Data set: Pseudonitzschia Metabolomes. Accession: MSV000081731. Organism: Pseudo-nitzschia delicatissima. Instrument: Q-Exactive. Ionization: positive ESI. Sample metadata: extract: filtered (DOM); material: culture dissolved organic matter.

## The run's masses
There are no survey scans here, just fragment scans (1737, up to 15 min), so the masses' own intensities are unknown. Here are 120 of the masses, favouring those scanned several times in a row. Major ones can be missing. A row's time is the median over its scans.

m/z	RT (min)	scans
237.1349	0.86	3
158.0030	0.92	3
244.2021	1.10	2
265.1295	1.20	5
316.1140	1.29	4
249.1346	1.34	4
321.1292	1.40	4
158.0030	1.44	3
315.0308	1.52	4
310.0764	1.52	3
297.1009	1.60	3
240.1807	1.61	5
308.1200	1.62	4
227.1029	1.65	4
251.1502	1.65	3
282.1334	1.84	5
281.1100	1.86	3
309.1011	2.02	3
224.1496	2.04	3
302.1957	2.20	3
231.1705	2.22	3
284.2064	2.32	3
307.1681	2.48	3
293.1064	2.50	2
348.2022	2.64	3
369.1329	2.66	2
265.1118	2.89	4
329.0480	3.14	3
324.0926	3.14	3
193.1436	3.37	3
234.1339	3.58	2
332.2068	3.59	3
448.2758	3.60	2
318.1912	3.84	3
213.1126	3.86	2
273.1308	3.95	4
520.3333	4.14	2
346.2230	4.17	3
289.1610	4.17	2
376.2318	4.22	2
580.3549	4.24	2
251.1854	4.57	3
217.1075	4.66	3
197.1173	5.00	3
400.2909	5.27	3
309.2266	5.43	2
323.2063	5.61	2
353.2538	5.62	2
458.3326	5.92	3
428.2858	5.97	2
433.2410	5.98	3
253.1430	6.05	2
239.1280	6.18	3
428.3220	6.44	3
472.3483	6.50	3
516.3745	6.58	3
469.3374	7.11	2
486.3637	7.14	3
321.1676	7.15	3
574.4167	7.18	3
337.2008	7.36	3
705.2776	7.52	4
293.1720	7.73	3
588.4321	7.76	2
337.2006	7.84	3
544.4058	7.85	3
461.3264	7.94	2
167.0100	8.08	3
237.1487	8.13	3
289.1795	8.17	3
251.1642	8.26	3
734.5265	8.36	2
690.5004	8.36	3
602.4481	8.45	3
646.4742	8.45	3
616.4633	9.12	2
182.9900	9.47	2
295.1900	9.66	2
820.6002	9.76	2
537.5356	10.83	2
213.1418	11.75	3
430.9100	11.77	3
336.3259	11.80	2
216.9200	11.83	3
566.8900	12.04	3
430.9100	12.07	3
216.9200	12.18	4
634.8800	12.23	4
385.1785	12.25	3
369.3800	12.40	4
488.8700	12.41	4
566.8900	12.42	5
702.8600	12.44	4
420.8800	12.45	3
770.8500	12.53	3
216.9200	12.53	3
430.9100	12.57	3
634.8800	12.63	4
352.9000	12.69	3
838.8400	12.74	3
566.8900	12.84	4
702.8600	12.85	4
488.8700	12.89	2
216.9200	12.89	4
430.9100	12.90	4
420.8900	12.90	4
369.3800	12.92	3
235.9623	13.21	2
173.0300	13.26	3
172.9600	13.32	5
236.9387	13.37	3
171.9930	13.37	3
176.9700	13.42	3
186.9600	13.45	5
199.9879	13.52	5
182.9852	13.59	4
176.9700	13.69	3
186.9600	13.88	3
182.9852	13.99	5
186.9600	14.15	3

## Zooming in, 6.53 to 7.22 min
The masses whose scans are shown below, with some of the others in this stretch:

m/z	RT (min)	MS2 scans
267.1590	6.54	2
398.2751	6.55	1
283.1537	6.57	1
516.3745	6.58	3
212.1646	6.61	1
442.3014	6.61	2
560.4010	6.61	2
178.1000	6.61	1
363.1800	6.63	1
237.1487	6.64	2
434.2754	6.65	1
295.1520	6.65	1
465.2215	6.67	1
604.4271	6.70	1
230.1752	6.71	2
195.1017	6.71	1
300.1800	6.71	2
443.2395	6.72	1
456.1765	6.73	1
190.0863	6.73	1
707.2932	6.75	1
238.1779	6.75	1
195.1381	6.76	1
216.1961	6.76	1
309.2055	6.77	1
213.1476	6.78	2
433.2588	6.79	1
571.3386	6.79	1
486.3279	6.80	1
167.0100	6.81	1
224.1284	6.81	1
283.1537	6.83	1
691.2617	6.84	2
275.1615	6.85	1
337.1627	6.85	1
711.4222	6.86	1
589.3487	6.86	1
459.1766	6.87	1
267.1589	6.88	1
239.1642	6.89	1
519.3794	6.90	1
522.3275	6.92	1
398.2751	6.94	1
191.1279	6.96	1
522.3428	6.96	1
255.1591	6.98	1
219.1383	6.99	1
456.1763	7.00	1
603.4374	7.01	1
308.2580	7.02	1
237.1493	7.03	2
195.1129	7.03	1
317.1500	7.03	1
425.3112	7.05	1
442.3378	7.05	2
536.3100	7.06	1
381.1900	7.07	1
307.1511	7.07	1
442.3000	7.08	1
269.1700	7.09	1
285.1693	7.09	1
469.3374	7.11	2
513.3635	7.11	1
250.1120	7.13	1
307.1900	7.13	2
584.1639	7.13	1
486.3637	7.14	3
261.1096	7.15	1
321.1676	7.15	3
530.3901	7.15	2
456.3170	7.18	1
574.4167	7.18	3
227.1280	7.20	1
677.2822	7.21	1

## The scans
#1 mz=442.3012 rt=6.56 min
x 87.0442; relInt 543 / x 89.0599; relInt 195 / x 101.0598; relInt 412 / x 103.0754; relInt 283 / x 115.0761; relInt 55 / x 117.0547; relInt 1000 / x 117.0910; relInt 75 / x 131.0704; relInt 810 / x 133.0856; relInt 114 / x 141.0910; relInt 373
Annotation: Ion C20H44NO9+, likely [M+NH4]+ of C20H40O9; structure open. Estimated probability 0.92.
Peaks: 141.0910 C8H13O2+; 133.0856 C6H13O3+; 131.0704 C6H11O3+; 117.0910 C6H13O2+; 117.0547 C5H9O3+; 115.0761 C6H11O2+; 103.0754 C5H11O2+; 101.0598 C5H9O2+; 89.0599 C4H9O2+; 87.0442 C4H7O2+

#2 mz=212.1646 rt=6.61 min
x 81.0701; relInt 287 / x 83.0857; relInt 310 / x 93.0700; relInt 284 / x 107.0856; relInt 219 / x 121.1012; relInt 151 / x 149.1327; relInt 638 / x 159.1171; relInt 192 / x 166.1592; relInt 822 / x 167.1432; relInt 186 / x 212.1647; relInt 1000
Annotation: The ion is C12H22NO2+. Estimated probability 1.00.
Peaks: 212.1647 C12H22NO2+ precursor; 167.1432 C11H19O+; 166.1592 C11H20N+; 159.1171 C12H15+; 149.1327 C11H17+; 121.1012 C9H13+; 107.0856 C8H11+; 93.0700 C7H9+; 83.0857 C6H11+; 81.0701 C6H9+

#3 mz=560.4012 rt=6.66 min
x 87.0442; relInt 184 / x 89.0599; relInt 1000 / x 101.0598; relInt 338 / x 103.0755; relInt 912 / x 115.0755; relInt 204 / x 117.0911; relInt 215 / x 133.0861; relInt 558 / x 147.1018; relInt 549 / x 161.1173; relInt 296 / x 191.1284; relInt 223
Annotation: Ion C26H58NO11+, likely [M+NH4]+ of C26H54O11; structure open. Estimated probability 0.95.
Peaks: 191.1284 C9H19O4+; 161.1173 C8H17O3+; 147.1018 C7H15O3+; 133.0861 C6H13O3+; 117.0911 C6H13O2+; 115.0755 C6H11O2+; 103.0755 C5H11O2+; 101.0598 C5H9O2+; 89.0599 C4H9O2+; 87.0442 C4H7O2+

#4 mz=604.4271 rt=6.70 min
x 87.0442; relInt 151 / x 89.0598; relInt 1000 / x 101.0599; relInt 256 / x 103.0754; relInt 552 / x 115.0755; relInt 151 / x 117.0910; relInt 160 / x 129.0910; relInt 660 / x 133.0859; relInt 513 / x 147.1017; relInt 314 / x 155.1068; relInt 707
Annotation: Ion C28H62NO12+, likely [M+NH4]+ of C28H58O12; structure open. Estimated probability 0.90.
Peaks: 155.1068 C9H15O2+; 147.1017 C7H15O3+; 133.0859 C6H13O3+; 129.0910 C7H13O2+; 117.0910 C6H13O2+; 115.0755 C6H11O2+; 103.0754 C5H11O2+; 101.0599 C5H9O2+; 89.0598 C4H9O2+; 87.0442 C4H7O2+

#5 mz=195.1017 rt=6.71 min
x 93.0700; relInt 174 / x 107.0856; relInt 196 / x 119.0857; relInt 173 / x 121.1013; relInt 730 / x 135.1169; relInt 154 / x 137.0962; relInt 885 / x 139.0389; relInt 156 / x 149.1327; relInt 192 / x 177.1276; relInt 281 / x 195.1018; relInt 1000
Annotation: Ion C11H15O3+, likely [M+H]+ of C11H14O3; structure open. Estimated probability 0.93.
Peaks: 195.1018 C11H15O3+ precursor; 139.0389 C7H7O3+; 137.0962 C9H13O+; 121.1013 C9H13+; 119.0857 C9H11+; 107.0856 C8H11+; 93.0700 C7H9+

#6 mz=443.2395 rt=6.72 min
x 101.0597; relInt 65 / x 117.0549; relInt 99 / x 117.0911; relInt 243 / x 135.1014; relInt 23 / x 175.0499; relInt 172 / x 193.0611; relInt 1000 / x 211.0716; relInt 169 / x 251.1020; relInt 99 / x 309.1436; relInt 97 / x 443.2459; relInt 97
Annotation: Formula candidates: C21H35N2O8+ 0.57. If right, neutral C21H34N2O8, [M+H]+. Assuming C21H35N2O8+: peaks explained: 309.1436 C15H21N2O5+, 251.1020 C12H15N2O4+, 211.0716 C9H11N2O4+, 193.0611 C9H9N2O3+, 175.0499 C9H7N2O2+, 117.0911 C6H13O2+, 117.0549 C5H9O3+, 101.0597 C5H9O2+.

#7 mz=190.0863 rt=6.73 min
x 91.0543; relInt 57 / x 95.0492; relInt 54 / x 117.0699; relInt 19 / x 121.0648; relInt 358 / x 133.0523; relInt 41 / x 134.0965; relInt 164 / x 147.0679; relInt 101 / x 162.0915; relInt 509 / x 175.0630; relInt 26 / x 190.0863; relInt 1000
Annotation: The ion is C11H12NO2+. Estimated probability 1.00.
Peaks: 190.0863 C11H12NO2+ precursor; 162.0915 C10H12NO+; 147.0679 C9H9NO+•; 134.0965 C9H12N+; 121.0648 C8H9O+; 95.0492 C6H7O+; 91.0543 C7H7+

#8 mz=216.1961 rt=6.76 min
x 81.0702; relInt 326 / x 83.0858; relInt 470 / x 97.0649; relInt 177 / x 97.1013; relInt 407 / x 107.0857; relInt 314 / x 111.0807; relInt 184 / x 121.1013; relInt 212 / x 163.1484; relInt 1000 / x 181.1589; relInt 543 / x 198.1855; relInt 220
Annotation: The ion is C12H26NO2+. Estimated probability 1.00.
Peaks: 198.1855 C12H24NO+; 181.1589 C12H21O+; 163.1484 C12H19+; 121.1013 C9H13+; 111.0807 C7H11O+; 107.0857 C8H11+; 97.1013 C7H13+; 97.0649 C6H9O+; 83.0858 C6H11+; 81.0702 C6H9+

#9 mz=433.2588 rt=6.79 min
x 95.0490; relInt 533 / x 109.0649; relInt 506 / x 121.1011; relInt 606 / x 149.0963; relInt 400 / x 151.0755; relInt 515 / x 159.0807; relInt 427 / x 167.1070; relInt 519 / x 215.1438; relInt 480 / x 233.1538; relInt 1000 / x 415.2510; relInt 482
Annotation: The ion is C25H37O6+. Estimated probability 1.00.
Peaks: 233.1538 C15H21O2+; 215.1438 C15H19O+; 167.1070 C10H15O2+; 159.0807 C11H11O+; 151.0755 C9H11O2+; 149.0963 C10H13O+; 121.1011 C9H13+; 109.0649 C7H9O+; 95.0490 C6H7O+

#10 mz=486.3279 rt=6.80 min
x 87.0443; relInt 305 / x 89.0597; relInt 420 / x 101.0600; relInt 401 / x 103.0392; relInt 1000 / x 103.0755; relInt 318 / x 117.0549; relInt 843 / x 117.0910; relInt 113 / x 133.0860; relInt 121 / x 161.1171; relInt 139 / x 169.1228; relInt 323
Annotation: Ion C22H48NO10+, likely [M+NH4]+ of C22H44O10; structure open. Estimated probability 0.95.
Peaks: 169.1228 C10H17O2+; 161.1171 C8H17O3+; 133.0860 C6H13O3+; 117.0910 C6H13O2+; 117.0549 C5H9O3+; 103.0755 C5H11O2+; 103.0392 C4H7O3+; 101.0600 C5H9O2+; 89.0597 C4H9O2+; 87.0443 C4H7O2+

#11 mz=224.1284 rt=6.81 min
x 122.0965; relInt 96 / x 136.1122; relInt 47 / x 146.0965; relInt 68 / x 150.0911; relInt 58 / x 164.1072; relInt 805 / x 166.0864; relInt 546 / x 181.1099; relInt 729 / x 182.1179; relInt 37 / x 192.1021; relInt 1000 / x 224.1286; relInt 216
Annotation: The ion is C12H18NO3+. Estimated probability 1.00.
Peaks: 224.1286 C12H18NO3+ precursor; 192.1021 C11H14NO2+; 181.1099 C10H15NO2+•; 166.0864 C9H12NO2+; 164.1072 C10H14NO+; 150.0911 C9H12NO+; 146.0965 C10H12N+; 136.1122 C9H14N+; 122.0965 C8H12N+

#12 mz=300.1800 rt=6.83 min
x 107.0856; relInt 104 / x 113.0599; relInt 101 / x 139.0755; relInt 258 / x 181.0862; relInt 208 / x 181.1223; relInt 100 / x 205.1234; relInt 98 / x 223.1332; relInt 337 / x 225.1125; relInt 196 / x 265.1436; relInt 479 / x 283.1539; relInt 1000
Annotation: Ion C15H26NO5+, likely [M+NH4]+ of C15H22O5; structure open. Estimated probability 0.98.
Peaks: 283.1539 C15H23O5+; 265.1436 C15H21O4+; 225.1125 C12H17O4+; 223.1332 C13H19O3+; 205.1234 C13H17O2+; 181.1223 C11H17O2+; 181.0862 C10H13O3+; 139.0755 C8H11O2+; 113.0599 C6H9O2+; 107.0856 C8H11+

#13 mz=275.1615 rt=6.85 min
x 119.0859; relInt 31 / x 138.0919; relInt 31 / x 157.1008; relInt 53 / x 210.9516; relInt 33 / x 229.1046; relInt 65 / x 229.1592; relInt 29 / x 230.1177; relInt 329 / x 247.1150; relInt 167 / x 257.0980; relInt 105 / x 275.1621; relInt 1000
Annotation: Ion formula probably C15H24NaO3+. This scan alone may not settle the call.

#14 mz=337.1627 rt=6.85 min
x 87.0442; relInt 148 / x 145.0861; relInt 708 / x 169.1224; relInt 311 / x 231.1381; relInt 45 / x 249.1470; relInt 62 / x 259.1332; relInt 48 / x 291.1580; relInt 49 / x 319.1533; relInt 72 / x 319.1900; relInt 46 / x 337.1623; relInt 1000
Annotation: Ion C16H26NaO6+, likely [M+Na]+ of C16H26O6; structure open. Estimated probability 0.78.
Peaks: 337.1623 C16H26NaO6+ precursor; 319.1533 C16H24NaO5+; 291.1580 C15H24NaO4+; 259.1332 C16H19O3+; 249.1470 C13H22NaO3+; 231.1381 C15H19O2+; 169.1224 C10H17O2+; 145.0861 C7H13O3+; 87.0442 C4H7O2+

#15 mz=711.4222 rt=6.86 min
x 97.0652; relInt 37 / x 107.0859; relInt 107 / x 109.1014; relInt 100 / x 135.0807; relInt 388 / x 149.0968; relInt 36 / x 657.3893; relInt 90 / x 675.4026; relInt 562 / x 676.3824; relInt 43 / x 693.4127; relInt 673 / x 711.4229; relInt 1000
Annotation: Ion formula probably C40H59N2O9+. Estimated probability 0.58.
Peaks: 711.4229 C40H59N2O9+ precursor; 693.4127 C40H57N2O8+; 676.3824 C40H54NO8+; 675.4026 C40H55N2O7+; 657.3893 C40H53N2O6+; 149.0968 C10H13O+; 135.0807 C9H11O+; 109.1014 C8H13+; 107.0859 C8H11+; 97.0652 C6H9O+

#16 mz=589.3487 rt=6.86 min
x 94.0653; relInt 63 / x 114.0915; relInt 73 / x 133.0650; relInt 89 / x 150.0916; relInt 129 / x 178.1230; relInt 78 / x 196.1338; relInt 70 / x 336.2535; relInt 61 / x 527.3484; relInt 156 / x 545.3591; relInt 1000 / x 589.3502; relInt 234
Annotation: Ion formula probably C32H49N2O8+. Estimated probability 0.79.
Peaks: 589.3502 C32H49N2O8+ precursor; 545.3591 C31H49N2O6+; 527.3484 C31H47N2O5+; 336.2535 C20H34NO3+; 196.1338 C11H18NO2+; 178.1230 C11H16NO+; 150.0916 C9H12NO+; 133.0650 C9H9O+; 114.0915 C6H12NO+; 94.0653 C6H8N+

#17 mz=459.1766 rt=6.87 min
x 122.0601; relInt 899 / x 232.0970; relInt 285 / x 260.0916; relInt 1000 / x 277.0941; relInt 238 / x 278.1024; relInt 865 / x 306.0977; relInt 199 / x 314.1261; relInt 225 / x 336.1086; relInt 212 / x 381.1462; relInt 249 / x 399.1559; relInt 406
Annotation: Ion formula probably C23H27N2O8+. Estimated probability 0.71.
Peaks: 399.1559 C21H23N2O6+; 381.1462 C21H21N2O5+; 336.1086 C16H18NO7+; 314.1261 C17H18N2O4+•; 306.0977 C15H16NO6+; 278.1024 C14H16NO5+; 277.0941 C14H15NO5+•; 260.0916 C14H14NO4+; 232.0970 C13H14NO3+; 122.0601 C7H8NO+

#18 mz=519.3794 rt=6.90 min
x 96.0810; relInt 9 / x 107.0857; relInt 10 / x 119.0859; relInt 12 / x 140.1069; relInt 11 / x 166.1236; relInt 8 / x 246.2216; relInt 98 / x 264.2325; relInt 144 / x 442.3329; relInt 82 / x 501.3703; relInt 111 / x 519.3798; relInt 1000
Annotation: The ion is C30H51N2O5+. Estimated probability 1.00.
Peaks: 519.3798 C30H51N2O5+ precursor; 501.3703 C30H49N2O4+; 442.3329 C28H44NO3+; 264.2325 C17H30NO+; 246.2216 C17H28N+; 166.1236 C10H16NO+; 140.1069 C8H14NO+; 119.0859 C9H11+; 107.0857 C8H11+; 96.0810 C6H10N+

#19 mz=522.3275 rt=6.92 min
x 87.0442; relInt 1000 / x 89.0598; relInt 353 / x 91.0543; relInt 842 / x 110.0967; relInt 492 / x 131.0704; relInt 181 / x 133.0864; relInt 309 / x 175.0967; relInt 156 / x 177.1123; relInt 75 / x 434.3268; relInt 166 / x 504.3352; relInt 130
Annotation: The ion is C25H48NO10+. Estimated probability 1.00. Likely class: Benzene and substituted derivatives.
Peaks: 177.1123 C8H17O4+; 175.0967 C8H15O4+; 133.0864 C6H13O3+; 131.0704 C6H11O3+; 91.0543 C7H7+; 89.0598 C4H9O2+; 87.0442 C4H7O2+

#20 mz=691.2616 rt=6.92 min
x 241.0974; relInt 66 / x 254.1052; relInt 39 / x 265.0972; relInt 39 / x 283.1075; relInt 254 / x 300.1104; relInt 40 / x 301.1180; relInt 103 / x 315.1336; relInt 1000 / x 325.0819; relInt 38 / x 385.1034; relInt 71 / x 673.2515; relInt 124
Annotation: Ion formula probably C35H39N4O11+. Estimated probability 0.67.
Peaks: 673.2515 C35H37N4O10+; 385.1034 C19H17N2O7+; 315.1336 C17H19N2O4+; 301.1180 C16H17N2O4+; 283.1075 C16H15N2O3+; 241.0974 C14H13N2O2+

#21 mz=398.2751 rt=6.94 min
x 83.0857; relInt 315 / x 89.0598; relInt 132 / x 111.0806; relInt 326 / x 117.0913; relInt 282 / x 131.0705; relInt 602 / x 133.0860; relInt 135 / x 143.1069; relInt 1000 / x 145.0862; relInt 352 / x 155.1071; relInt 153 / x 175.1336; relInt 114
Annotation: Ion C18H40NO8+, likely [M+NH4]+ of C18H36O8; structure open. Estimated probability 0.97.
Peaks: 175.1336 C9H19O3+; 155.1071 C9H15O2+; 145.0862 C7H13O3+; 143.1069 C8H15O2+; 133.0860 C6H13O3+; 131.0705 C6H11O3+; 117.0913 C6H13O2+; 111.0806 C7H11O+; 89.0598 C4H9O2+; 83.0857 C6H11+

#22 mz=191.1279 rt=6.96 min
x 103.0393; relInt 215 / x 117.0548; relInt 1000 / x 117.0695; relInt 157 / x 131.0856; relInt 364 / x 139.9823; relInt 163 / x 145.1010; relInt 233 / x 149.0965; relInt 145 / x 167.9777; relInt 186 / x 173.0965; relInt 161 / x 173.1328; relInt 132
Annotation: Ion C9H19O4+, likely [M+H]+ of C9H18O4; structure open.

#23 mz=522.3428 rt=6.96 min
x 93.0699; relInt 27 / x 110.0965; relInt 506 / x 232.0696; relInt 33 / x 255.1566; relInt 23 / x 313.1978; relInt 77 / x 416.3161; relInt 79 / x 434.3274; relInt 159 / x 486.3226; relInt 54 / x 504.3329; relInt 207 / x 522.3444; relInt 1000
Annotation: Ion C29H48NO7+, likely [M+H]+ of C29H47NO7; structure open. This scan alone may not settle the call. Estimated probability 0.77.
Peaks: 522.3444 C29H48NO7+ precursor; 504.3329 C29H46NO6+; 486.3226 C29H44NO5+; 434.3274 C26H44NO4+; 416.3161 C26H42NO3+; 110.0965 C7H12N+; 93.0699 C7H9+

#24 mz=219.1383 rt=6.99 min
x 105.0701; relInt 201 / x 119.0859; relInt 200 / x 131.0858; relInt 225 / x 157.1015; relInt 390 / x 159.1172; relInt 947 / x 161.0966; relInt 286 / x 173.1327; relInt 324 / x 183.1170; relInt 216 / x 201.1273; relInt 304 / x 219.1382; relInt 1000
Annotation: The ion is C14H19O2+. Estimated probability 1.00.
Peaks: 219.1382 C14H19O2+ precursor; 201.1273 C14H17O+; 183.1170 C14H15+; 173.1327 C13H17+; 161.0966 C11H13O+; 159.1172 C12H15+; 157.1015 C12H13+; 131.0858 C10H11+; 119.0859 C9H11+; 105.0701 C8H9+

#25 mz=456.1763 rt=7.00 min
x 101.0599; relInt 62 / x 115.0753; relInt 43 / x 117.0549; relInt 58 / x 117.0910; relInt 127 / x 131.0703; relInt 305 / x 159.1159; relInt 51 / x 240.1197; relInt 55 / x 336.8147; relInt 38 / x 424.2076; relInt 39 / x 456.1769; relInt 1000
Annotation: Formula candidates: C23H26N3O7+ 0.51. If right, neutral C23H25N3O7, [M+H]+. Assuming C23H26N3O7+: fragments: 240.1197 C7H18N3O6+, 131.0703 C6H11O3+, 117.0910 C6H13O2+, 117.0549 C5H9O3+, 115.0753 C6H11O2+, 101.0599 C5H9O2+.

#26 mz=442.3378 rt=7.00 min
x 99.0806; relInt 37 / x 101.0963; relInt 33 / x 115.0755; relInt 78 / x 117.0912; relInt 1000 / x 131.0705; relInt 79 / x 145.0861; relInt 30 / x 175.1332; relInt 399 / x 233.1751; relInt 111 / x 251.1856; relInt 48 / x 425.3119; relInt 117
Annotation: Likely PPG (7), CC(O)COC(C)COC(C)COC(C)COC(C)COC(C)COC(C)CO (C21H44O8, [M+NH4]+). Estimated probability 0.76.
Structure candidates for C21H44O8 [M+NH4]+, most likely first: PPG (7), CC(O)COC(C)COC(C)COC(C)COC(C)COC(C)COC(C)CO (0.76); CC(O)COCC(C)OCC(C)OCC(C)OCC(C)OCC(C)OCC(C)O (0.04); something else (0.20)
Peaks: 425.3119 C21H45O8+; 251.1856 C12H27O5+; 233.1751 C12H25O4+; 175.1332 C9H19O3+; 131.0705 C6H11O3+; 117.0912 C6H13O2+; 115.0755 C6H11O2+

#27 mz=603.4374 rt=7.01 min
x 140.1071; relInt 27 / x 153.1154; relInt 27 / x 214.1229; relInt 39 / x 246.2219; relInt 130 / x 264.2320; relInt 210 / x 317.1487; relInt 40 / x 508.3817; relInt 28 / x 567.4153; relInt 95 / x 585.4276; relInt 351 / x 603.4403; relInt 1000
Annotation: The ion is C35H59N2O6+. Estimated probability 0.98.
Peaks: 603.4403 C35H59N2O6+ precursor; 585.4276 C35H57N2O5+; 567.4153 C35H55N2O4+; 317.1487 C17H21N2O4+; 264.2320 C17H30NO+; 246.2219 C17H28N+; 214.1229 C14H16NO+; 140.1071 C8H14NO+

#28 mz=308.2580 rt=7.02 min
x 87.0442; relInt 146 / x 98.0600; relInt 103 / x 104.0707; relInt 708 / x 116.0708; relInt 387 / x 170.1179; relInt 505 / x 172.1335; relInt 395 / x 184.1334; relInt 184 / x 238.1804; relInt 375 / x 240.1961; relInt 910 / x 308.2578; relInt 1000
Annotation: The ion is C19H34NO2+. Estimated probability 1.00.
Peaks: 308.2578 C19H34NO2+ precursor; 240.1961 C14H26NO2+; 238.1804 C14H24NO2+; 184.1334 C10H18NO2+; 172.1335 C9H18NO2+; 170.1179 C9H16NO2+; 116.0708 C5H10NO2+; 104.0707 C4H10NO2+; 98.0600 C5H8NO+; 87.0442 C4H7O2+

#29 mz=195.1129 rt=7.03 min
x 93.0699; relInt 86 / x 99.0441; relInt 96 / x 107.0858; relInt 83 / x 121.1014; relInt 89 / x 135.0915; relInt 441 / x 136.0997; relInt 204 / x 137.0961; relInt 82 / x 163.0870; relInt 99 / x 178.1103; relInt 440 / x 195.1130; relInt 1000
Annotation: Ion C10H15N2O2+, likely [M+H]+ of C10H14N2O2; structure open. Estimated probability 0.81.
Peaks: 195.1130 C10H15N2O2+ precursor; 178.1103 C10H14N2O+•; 163.0870 C9H11N2O+; 137.0961 C9H13O+; 136.0997 C8H12N2+•; 135.0915 C8H11N2+; 121.1014 C9H13+; 107.0858 C8H11+; 99.0441 C5H7O2+; 93.0699 C7H9+

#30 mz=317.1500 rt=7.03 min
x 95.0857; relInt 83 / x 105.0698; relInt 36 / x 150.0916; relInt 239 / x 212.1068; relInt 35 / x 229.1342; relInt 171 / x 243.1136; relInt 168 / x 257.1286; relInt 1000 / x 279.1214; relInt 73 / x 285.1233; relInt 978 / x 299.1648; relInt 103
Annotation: Ion C17H21N2O4+, likely [M+H]+ of C17H20N2O4; structure open. Estimated probability 0.82.
Peaks: 285.1233 C16H17N2O3+; 257.1286 C15H17N2O2+; 243.1136 C14H15N2O2+; 229.1342 C14H17N2O+; 150.0916 C9H12NO+; 95.0857 C7H11+

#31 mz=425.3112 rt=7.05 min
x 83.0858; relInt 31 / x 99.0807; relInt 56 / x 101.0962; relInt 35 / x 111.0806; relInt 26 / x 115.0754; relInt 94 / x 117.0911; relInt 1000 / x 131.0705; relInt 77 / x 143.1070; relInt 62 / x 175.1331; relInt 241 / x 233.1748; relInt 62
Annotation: Appears at about the same time as scan 26, and the two masses fit one molecule, C21H44O8, as [M+NH4]+ there and [M+H]+ here. Tentatively PPG (7), CC(O)COC(C)COC(C)COC(C)COC(C)COC(C)COC(C)CO (C21H44O8, [M+H]+). Estimated probability 0.68.
Structure candidates for C21H44O8 [M+H]+, most likely first: PPG (7), CC(O)COC(C)COC(C)COC(C)COC(C)COC(C)COC(C)CO (0.68); CC(O)COCC(C)OCC(C)OCC(C)OCC(C)OCC(C)OCC(C)O (0.07); OCCCOCCCOCCCOCCCOCCCOCCCOCCCO (0.06); something else (0.19)
Peaks: 233.1748 C12H25O4+; 175.1331 C9H19O3+; 143.1070 C8H15O2+; 131.0705 C6H11O3+; 117.0911 C6H13O2+; 115.0754 C6H11O2+; 99.0807 C6H11O+

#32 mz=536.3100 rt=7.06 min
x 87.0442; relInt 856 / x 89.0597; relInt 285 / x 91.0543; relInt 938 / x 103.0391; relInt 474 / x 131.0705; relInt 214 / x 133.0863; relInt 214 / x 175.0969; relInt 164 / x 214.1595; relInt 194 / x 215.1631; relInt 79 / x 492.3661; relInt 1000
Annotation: Ion C25H46NO11+, likely [M+NH4]+ of C25H42O11; structure open. Estimated probability 0.86. Likely class: Benzene and substituted derivatives.
Structure candidates for C25H42O11 [M+NH4]+, most likely first: O=C(COCCOCCOCCOCCOCCOCCOCCOCCO)OCc1ccccc1 (in silico) (0.19); O=C(O)COCCOCCOCCOCCOCCOCCOCCOCCOCc1ccccc1 (0.04); something else (0.77)
Peaks: 214.1595 C15H20N+; 175.0969 C8H15O4+; 133.0863 C6H13O3+; 131.0705 C6H11O3+; 103.0391 C4H7O3+; 91.0543 C7H7+; 89.0597 C4H9O2+; 87.0442 C4H7O2+

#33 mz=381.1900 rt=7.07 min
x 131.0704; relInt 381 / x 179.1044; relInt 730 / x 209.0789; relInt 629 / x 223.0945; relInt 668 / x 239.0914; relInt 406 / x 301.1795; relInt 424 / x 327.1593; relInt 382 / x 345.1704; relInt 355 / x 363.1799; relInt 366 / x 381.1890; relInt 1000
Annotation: Ion C20H29O7+, likely [M+H]+ of C20H28O7; structure open. This scan alone may not settle the call. Estimated probability 0.79.
Peaks: 381.1890 C20H29O7+ precursor; 363.1799 C20H27O6+; 345.1704 C20H25O5+; 327.1593 C20H23O4+; 301.1795 C19H25O3+; 239.0914 C12H15O5+; 131.0704 C6H11O3+

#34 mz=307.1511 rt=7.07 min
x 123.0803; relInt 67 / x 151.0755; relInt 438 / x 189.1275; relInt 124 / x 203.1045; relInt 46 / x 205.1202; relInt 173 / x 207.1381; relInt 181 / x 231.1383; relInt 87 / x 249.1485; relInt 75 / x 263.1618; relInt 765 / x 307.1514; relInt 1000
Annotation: Ion C15H24NaO5+, likely [M+Na]+ of C15H24O5; structure open. This scan alone may not settle the call. Estimated probability 0.77.
Peaks: 307.1514 C15H24NaO5+ precursor; 263.1618 C14H24NaO3+; 249.1485 C15H21O3+; 231.1383 C15H19O2+; 207.1381 C13H19O2+; 205.1202 C11H18NaO2+; 203.1045 C11H16NaO2+; 189.1275 C13H17O+; 151.0755 C9H11O2+; 123.0803 C8H11O+

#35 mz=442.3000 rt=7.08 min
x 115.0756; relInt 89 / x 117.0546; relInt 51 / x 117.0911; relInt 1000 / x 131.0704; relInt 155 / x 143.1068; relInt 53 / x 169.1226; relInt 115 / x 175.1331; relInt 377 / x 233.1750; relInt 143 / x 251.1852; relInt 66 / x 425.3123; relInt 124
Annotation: Low-mass fragments fit 169.1226 C10H17O2+, 143.1068 C8H15O2+, 131.0704 C6H11O3+, 117.0911 C6H13O2+, 117.0546 C5H9O3+, 115.0756 C6H11O2+. Formula candidates: C20H44NO9+ 0.30.

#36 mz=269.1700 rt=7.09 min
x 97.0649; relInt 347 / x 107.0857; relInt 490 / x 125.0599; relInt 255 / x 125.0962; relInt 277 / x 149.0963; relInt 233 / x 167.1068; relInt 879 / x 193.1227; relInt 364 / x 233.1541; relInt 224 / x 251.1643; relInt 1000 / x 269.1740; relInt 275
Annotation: Low-mass fragments fit 149.0963 C10H13O+, 125.0962 C8H13O+, 107.0857 C8H11+, 97.0649 C6H9O+.

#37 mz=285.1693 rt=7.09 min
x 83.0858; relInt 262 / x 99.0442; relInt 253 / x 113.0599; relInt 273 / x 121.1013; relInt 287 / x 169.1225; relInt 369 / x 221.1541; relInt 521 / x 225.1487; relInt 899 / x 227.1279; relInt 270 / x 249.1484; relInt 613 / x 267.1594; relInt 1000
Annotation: Appears at about the same time as scan 34, and together they fit one molecule, C15H24O5, as [M+Na]+ there and [M+H]+ here. That would make the ion C15H25O5+.
Peaks: 267.1594 C15H23O4+; 249.1484 C15H21O3+; 227.1279 C12H19O4+; 225.1487 C13H21O3+; 221.1541 C14H21O2+; 169.1225 C10H17O2+; 121.1013 C9H13+; 113.0599 C6H9O2+; 99.0442 C5H7O2+; 83.0858 C6H11+

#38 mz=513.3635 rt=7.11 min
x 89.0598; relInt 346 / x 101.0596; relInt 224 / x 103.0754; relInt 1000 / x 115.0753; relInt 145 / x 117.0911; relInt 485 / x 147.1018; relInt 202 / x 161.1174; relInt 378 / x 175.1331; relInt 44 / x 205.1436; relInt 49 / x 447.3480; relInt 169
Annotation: Ion C25H53O10+, likely [M+H]+ of C25H52O10; structure open. Estimated probability 0.95.
Peaks: 205.1436 C10H21O4+; 175.1331 C9H19O3+; 161.1174 C8H17O3+; 147.1018 C7H15O3+; 117.0911 C6H13O2+; 115.0753 C6H11O2+; 103.0754 C5H11O2+; 101.0596 C5H9O2+; 89.0598 C4H9O2+

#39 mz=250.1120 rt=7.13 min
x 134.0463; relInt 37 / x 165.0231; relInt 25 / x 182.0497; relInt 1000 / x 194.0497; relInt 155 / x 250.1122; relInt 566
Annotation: Tentatively N-(3-methylbut-2-enyl)-2-methylsulfanyl-7H-purin-6-amine, CSc1nc(NCC=C(C)C)c2[nH]cnc2n1 (C11H15N5S, [M+H]+). Estimated probability 0.61.
Structure candidates for C11H15N5S [M+H]+, most likely first: N-(3-methylbut-2-enyl)-2-methylsulfanyl-7H-purin-6-amine, CSc1nc(NCC=C(C)C)c2[nH]cnc2n1 (0.61); something else (0.39)
Peaks: 250.1122 C11H16N5S+ precursor; 194.0497 C7H8N5S+; 182.0497 C6H8N5S+

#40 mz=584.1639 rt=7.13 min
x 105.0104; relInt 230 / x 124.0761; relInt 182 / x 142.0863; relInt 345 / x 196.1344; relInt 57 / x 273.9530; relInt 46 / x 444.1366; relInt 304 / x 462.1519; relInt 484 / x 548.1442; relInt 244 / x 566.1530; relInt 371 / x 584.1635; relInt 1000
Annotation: Mass differences fit H2O to 566.1530, 2 H2O to 548.1442. Low-mass fragments fit 142.0863 C7H12NO2+, 124.0761 C7H10NO+.

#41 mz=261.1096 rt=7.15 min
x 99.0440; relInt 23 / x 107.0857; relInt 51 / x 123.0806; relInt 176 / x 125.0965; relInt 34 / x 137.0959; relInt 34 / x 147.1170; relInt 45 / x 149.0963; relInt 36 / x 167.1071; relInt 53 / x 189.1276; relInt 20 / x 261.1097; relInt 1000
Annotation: Ion C13H18NaO4+, likely [M+Na]+ of C13H18O4; structure open. Estimated probability 0.82.
Peaks: 261.1097 C13H18NaO4+ precursor; 167.1071 C10H15O2+; 149.0963 C10H13O+; 147.1170 C11H15+; 137.0959 C9H13O+; 125.0965 C8H13O+; 123.0806 C8H11O+; 107.0857 C8H11+; 99.0440 C5H7O2+

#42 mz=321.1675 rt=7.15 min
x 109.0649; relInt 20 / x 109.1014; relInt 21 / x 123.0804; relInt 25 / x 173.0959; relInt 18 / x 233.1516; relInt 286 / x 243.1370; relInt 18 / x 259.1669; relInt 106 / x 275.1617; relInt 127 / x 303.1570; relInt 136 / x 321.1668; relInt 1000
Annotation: Ion C16H26NaO5+, likely [M+Na]+ of C16H26O5; structure open. Estimated probability 0.95.
Structure candidates for C16H26O5 [M+Na]+, most likely first: CC1CCC2(C)C(C)C(O)OC3OC4(C)CCC1C32OO4 (0.13); CC1CCC2C(C)C(O)OC3OC4(C)CCC1C32COO4 (0.07); CC1CCC2C(C)C(O)OC3OC4(C)CCCC1C32OO4 (0.03); something else (0.77)
Peaks: 321.1668 C16H26NaO5+ precursor; 303.1570 C16H24NaO4+; 275.1617 C15H24NaO3+; 259.1669 C15H24NaO2+; 233.1516 C13H22NaO2+; 173.0959 C12H13O+; 123.0804 C8H11O+; 109.1014 C8H13+; 109.0649 C7H9O+

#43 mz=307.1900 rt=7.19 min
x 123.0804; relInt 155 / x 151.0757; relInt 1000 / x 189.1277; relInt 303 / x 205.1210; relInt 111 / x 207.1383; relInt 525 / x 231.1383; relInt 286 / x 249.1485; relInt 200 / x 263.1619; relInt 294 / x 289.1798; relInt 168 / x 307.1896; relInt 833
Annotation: The ion is C18H27O4+. This scan alone may not settle the call. Estimated probability 0.95.
Peaks: 307.1896 C18H27O4+ precursor; 289.1798 C18H25O3+; 249.1485 C15H21O3+; 231.1383 C15H19O2+; 207.1383 C13H19O2+; 189.1277 C13H17O+; 151.0757 C9H11O2+; 123.0804 C8H11O+

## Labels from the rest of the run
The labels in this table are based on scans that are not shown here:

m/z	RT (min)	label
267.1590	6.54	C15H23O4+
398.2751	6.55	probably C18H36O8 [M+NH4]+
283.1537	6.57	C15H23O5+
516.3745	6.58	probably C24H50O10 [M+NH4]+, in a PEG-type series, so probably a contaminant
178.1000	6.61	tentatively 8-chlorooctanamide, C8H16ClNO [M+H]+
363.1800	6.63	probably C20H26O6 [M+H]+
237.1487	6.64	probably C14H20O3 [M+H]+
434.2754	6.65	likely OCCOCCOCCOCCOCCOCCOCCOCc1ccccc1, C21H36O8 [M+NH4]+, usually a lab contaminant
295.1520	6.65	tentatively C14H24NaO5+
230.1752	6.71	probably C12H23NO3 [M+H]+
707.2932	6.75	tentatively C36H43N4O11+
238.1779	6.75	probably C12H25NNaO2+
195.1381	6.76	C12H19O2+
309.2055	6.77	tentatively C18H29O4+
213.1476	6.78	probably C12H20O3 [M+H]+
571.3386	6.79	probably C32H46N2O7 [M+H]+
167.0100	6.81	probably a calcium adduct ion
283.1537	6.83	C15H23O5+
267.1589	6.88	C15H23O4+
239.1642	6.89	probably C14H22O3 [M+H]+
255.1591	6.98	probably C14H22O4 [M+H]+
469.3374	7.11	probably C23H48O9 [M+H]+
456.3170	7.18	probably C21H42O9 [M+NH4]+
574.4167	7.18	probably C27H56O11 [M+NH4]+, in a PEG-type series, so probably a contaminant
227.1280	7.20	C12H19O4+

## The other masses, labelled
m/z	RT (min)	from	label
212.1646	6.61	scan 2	C12H22NO2+
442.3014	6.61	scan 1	probably C20H40O9 [M+NH4]+
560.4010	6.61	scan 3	probably C26H54O11 [M+NH4]+, in a PEG-type series, so probably a contaminant
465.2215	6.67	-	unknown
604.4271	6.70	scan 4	probably C28H58O12 [M+NH4]+, in a PEG-type series, so probably a contaminant
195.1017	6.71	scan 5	probably C11H14O3 [M+H]+
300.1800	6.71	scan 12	probably C15H22O5 [M+NH4]+
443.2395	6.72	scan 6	unknown
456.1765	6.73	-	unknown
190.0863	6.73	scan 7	C11H12NO2+
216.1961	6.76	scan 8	C12H26NO2+
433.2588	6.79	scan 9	C25H37O6+
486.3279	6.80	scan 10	probably C22H44O10 [M+NH4]+
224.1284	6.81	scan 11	C12H18NO3+
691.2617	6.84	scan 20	tentatively C35H39N4O11+
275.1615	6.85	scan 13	tentatively C15H24NaO3+
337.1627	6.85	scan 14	probably C16H26O6 [M+Na]+
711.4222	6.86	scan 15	tentatively C40H59N2O9+
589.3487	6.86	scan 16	tentatively C32H49N2O8+
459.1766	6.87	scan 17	tentatively C23H27N2O8+
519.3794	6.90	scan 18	C30H51N2O5+
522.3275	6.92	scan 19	C25H48NO10+
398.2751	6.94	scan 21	probably C18H36O8 [M+NH4]+
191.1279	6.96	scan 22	probably C9H18O4 [M+H]+
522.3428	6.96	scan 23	probably C29H47NO7 [M+H]+
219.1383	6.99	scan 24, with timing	probably [M+H-2H2O]+ of the molecule that gives 255.1591 (C14H22O4)
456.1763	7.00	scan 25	unknown
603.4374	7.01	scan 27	C35H59N2O6+
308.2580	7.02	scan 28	C19H34NO2+
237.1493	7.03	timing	probably [M+H-H2O]+ of the molecule that gives 255.1591 (C14H22O4)
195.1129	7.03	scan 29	probably C10H14N2O2 [M+H]+
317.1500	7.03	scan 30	probably C17H20N2O4 [M+H]+
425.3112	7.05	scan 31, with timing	probably [M+H]+ of the molecule that gives 442.3378 (likely PPG (7)), usually a lab contaminant
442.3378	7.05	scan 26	likely PPG (7), C21H44O8 [M+NH4]+, usually a lab contaminant
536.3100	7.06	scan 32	probably C25H42O11 [M+NH4]+
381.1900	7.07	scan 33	probably C20H28O7 [M+H]+
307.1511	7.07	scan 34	probably C15H24O5 [M+Na]+
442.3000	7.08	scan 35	unknown
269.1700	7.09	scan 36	unknown
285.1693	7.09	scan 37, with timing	probably [M+H]+ of the molecule that gives 307.1511 (C15H24O5)
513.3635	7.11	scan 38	probably C25H52O10 [M+H]+
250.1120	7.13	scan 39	tentatively N-(3-methylbut-2-enyl)-2-methylsulfanyl-7H-purin-6-amine, C11H15N5S [M+H]+
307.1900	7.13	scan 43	probably C18H27O4+
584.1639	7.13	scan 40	unknown
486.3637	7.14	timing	probably [M+NH4]+ of the molecule that gives 469.3374 (C23H48O9)
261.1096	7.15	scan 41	probably C13H18O4 [M+Na]+
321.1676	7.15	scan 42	probably C16H26O5 [M+Na]+
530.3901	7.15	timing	probably [M+NH4]+ of the molecule that gives 513.3635 (C25H52O10)
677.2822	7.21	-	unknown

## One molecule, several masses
- At 6.98 min, 3 masses probably come from one molecule, C14H22O4: 255.1591 [M+H]+, 237.1493 [M+H-H2O]+ and 219.1383 [M+H-2H2O]+.
- At 7.05 min, 2 masses probably come from one molecule, likely PPG (7) (C21H44O8), usually a lab contaminant: 442.3378 [M+NH4]+ and 425.3112 [M+H]+.
- At 7.07 min, 2 masses probably come from one molecule, C15H24O5: 307.1511 [M+Na]+ and 285.1693 [M+H]+.
- At 7.11 min, 2 masses probably come from one molecule, C23H48O9: 469.3374 [M+H]+ and 486.3637 [M+NH4]+.
- At 7.11 min, 2 masses probably come from one molecule, C25H52O10: 513.3635 [M+H]+ and 530.3901 [M+NH4]+.